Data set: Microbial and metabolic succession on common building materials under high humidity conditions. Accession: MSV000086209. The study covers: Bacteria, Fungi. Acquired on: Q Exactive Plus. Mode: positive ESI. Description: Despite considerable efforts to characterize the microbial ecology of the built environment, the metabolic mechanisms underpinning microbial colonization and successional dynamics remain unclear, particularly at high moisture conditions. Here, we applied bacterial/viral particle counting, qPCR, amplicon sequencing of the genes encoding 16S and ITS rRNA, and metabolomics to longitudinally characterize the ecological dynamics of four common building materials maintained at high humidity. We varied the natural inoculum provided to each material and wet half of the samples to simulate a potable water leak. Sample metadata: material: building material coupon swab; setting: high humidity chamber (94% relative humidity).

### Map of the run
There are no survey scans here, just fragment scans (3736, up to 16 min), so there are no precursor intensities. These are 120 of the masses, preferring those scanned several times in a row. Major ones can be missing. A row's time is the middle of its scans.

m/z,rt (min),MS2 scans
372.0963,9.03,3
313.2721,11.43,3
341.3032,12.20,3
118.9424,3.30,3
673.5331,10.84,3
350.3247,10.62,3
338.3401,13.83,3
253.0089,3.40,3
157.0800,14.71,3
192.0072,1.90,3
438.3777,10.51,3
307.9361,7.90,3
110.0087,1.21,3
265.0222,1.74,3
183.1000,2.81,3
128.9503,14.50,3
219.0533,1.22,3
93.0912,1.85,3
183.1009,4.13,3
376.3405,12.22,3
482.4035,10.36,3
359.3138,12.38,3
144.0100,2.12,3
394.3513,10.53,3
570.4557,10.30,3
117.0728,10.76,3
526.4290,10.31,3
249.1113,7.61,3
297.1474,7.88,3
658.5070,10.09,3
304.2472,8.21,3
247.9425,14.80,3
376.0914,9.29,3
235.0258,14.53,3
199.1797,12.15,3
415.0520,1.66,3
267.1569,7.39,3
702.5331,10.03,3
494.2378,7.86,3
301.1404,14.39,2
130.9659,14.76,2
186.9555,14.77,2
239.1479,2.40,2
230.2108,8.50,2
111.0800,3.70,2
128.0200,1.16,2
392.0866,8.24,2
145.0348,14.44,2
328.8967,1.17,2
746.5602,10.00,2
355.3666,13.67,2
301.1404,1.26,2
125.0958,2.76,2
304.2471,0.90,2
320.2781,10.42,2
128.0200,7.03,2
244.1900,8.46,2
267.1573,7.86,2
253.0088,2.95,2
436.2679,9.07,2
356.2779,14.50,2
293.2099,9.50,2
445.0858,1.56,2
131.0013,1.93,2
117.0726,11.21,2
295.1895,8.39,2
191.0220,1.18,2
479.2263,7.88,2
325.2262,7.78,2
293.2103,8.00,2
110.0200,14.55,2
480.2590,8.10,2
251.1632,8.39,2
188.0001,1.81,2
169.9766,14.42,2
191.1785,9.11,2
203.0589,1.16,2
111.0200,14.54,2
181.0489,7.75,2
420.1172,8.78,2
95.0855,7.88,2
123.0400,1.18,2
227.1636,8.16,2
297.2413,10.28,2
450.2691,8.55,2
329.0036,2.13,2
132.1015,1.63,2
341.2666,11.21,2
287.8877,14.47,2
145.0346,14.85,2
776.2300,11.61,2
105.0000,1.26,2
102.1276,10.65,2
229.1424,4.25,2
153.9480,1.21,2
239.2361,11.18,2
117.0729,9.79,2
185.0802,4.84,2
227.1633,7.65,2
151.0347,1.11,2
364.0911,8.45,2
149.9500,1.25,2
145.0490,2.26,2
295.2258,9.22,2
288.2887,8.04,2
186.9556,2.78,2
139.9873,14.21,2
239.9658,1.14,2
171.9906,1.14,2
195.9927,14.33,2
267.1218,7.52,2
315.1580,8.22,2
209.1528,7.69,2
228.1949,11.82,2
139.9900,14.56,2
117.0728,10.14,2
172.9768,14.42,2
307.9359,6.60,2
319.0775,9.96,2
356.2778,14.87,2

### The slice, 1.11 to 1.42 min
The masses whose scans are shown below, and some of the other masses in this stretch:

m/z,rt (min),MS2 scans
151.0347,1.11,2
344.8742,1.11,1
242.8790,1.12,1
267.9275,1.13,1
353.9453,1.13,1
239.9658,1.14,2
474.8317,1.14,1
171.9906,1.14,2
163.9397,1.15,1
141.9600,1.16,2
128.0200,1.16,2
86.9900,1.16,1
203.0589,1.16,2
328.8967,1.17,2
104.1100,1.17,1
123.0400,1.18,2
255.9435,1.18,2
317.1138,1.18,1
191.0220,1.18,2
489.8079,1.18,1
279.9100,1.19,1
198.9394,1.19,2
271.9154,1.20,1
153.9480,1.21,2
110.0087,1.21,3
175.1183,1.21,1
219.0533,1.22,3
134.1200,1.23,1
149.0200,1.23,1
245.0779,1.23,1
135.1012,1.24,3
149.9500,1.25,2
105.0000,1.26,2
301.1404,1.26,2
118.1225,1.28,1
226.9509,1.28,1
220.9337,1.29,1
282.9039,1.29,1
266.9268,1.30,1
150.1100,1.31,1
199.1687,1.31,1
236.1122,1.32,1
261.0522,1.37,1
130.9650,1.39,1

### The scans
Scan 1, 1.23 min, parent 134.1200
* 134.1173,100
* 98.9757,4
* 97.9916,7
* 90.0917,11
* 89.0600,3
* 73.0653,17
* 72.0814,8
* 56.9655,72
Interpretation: C6H16NO2+; most likely C6H15NO2 as [M+H]+. No structure assigned.

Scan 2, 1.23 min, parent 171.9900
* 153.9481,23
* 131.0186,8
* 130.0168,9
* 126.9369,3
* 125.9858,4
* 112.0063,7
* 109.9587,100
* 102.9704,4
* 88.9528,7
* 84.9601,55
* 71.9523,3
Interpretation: Reads as inorganic or metal-containing ion. This scan alone may not settle the call.

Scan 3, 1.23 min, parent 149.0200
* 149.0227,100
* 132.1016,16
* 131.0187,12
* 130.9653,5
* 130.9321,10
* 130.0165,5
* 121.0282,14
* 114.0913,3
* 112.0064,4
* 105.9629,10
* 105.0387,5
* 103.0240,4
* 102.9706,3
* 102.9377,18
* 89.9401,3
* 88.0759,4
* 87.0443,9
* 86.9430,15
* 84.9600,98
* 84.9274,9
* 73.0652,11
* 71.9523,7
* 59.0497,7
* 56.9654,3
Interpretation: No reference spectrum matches. No confident formula.

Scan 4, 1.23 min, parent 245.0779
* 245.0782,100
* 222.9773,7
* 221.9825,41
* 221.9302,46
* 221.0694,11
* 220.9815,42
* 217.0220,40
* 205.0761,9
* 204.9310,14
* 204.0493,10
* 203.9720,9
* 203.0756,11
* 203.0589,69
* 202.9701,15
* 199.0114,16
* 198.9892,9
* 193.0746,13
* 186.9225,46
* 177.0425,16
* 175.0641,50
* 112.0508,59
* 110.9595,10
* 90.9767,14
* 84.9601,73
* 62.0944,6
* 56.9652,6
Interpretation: Tentative composition C12H14NaO4+. Another ion of the same compound would help confirm this. Much of the strong signal is not assigned to this ion.

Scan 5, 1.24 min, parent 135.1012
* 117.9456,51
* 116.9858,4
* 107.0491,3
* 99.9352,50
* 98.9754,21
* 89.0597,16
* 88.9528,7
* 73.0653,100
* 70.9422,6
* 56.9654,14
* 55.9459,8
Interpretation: Likely 2-(2-Ethoxyethoxy)ethanol, CCOCCOCCO (C6H14O3, [M+H]+).

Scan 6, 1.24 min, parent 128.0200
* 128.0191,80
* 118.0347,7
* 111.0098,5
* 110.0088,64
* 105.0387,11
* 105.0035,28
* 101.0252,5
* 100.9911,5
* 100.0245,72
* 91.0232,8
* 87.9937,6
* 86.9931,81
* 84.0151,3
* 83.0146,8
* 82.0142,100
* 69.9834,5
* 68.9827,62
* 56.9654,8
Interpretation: Reads as magnesium adduct ion (MgC3H6NO3+).

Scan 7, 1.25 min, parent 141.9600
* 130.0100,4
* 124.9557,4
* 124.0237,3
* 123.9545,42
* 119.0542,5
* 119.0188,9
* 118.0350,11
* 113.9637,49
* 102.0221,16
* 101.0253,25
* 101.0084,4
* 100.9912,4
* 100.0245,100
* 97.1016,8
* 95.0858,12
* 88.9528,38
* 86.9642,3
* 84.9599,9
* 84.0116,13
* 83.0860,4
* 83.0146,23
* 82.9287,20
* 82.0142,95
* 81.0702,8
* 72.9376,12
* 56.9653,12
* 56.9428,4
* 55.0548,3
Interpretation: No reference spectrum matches. No confident formula.

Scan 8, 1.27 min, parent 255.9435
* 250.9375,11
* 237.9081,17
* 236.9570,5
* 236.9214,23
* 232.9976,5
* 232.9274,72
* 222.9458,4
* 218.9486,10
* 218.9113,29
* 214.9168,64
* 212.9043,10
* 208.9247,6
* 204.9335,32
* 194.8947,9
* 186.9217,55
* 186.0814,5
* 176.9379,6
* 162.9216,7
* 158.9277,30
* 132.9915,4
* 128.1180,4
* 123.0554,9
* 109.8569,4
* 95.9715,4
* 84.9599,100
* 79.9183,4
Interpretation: Reads as inorganic or metal-containing ion.

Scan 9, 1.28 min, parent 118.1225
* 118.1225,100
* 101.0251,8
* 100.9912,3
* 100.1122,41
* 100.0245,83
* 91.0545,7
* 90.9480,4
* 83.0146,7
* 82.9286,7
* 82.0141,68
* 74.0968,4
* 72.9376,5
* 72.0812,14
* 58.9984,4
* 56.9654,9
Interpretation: Ion formula C6H16NO+; adduct and structure open.

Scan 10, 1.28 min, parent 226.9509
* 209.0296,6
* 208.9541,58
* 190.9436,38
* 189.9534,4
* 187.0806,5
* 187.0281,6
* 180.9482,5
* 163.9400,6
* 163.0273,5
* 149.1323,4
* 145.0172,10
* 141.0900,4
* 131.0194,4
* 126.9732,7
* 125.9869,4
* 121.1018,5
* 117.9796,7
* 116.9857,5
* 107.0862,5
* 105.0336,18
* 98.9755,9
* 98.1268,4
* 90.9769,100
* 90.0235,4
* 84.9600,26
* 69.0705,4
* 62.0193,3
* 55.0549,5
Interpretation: Reads as salt cluster ion. This scan alone may not settle the call.

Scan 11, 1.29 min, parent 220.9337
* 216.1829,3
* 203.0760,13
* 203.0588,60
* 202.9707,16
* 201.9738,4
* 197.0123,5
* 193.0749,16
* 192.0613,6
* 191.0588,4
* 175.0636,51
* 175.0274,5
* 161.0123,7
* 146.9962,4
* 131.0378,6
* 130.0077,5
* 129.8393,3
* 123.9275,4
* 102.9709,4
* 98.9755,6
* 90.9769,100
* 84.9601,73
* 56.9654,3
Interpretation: Reads as inorganic or metal-containing ion. This scan alone may not settle the call.

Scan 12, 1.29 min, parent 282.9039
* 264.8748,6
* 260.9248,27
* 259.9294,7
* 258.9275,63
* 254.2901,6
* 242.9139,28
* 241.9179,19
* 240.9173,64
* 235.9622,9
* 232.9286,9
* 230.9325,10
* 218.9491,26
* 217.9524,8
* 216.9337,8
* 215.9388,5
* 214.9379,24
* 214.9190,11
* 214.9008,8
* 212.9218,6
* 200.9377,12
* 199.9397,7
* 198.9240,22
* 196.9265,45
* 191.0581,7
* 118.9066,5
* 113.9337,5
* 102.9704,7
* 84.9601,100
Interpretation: Reads as iron adduct ion (FeC4H4N2O7Cl+).

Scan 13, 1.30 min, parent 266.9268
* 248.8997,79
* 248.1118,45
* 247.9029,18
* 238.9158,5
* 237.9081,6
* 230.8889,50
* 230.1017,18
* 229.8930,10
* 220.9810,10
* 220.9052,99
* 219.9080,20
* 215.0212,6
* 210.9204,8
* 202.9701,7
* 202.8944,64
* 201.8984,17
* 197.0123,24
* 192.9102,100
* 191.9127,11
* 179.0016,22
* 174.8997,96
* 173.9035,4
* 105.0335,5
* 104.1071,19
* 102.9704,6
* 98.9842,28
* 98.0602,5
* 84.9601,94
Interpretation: Reads as inorganic or metal-containing ion.

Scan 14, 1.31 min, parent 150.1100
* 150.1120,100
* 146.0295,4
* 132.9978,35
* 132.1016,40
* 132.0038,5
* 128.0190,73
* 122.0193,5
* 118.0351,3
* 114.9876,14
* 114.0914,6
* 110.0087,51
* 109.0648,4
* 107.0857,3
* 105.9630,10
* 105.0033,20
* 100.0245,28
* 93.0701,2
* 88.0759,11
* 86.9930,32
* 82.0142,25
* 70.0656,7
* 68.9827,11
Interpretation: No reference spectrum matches. No confident formula.

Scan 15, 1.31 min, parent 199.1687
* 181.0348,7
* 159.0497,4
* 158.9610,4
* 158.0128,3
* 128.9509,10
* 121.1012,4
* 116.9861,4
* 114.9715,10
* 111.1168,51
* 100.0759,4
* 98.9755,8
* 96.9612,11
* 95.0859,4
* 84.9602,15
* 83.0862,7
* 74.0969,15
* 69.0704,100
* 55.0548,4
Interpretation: C12H23O2+; most likely C12H22O2 as [M+H]+. No structure assigned.
Peaks: 55.0548 C4H7+; 69.0704 C5H9+; 83.0862 C6H11+; 111.1168 C8H15+ (loss of C4H8O2)

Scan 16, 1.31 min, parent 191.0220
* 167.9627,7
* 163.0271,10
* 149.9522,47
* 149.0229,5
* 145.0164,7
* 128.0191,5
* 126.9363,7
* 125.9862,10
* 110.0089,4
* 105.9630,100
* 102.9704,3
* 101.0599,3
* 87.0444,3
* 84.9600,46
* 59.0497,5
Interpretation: Reads as calcium adduct ion (CaC5H11O5+).

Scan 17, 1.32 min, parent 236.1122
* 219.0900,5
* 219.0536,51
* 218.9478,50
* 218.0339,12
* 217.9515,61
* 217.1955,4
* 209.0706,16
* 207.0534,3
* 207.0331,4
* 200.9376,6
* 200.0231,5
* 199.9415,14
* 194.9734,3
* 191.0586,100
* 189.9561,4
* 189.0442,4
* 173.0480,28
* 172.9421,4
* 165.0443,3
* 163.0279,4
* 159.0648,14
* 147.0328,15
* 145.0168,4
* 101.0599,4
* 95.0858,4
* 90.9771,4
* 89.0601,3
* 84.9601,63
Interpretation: C9H18NO6+; most likely C9H14O6 as [M+NH4]+. No structure assigned. Much of the strong signal is not assigned to this ion.

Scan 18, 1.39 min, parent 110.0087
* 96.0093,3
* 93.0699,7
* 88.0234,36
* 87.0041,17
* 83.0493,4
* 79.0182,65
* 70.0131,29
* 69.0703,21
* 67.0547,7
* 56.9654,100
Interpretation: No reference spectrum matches. No confident formula.

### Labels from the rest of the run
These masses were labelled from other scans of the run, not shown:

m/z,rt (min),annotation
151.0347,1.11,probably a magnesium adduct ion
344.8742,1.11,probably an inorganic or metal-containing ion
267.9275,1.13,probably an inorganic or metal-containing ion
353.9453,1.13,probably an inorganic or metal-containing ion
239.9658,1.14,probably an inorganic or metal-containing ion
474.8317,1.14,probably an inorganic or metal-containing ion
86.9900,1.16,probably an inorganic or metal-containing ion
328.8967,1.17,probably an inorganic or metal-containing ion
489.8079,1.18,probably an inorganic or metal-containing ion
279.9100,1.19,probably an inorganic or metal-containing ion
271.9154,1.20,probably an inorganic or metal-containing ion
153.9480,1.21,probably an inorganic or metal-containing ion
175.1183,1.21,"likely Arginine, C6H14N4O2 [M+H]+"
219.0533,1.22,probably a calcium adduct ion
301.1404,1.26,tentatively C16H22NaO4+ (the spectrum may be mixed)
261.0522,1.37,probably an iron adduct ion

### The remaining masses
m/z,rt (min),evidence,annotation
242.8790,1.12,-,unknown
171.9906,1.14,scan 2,probably an inorganic or metal-containing ion
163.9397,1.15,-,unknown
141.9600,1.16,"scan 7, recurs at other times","unknown (perhaps background, or a peak's tail)"
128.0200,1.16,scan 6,probably a magnesium adduct ion
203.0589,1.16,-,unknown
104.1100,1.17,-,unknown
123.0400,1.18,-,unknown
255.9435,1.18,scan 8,probably an inorganic or metal-containing ion
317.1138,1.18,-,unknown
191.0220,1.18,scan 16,probably a calcium adduct ion
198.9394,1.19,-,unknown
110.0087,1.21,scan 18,unknown
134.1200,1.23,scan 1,probably C6H15NO2 [M+H]+
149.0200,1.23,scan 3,unknown
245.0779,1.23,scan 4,tentatively C12H14NaO4+ (the spectrum may be mixed)
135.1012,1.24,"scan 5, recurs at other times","likely 2-(2-Ethoxyethoxy)ethanol, C6H14O3 [M+H]+, usually a lab contaminant (perhaps background, or a peak's tail)"
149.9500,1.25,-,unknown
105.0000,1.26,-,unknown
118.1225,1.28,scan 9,probably C6H16NO+
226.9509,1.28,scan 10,probably a salt cluster ion
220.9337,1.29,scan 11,probably an inorganic or metal-containing ion
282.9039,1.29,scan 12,probably an iron adduct ion
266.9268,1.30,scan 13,probably an inorganic or metal-containing ion
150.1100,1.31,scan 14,unknown
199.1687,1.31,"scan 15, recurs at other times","probably C12H22O2 [M+H]+ (perhaps background, or a peak's tail)"
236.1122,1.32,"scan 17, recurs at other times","probably C9H14O6 [M+NH4]+ (the spectrum may be mixed) (perhaps background, or a peak's tail)"
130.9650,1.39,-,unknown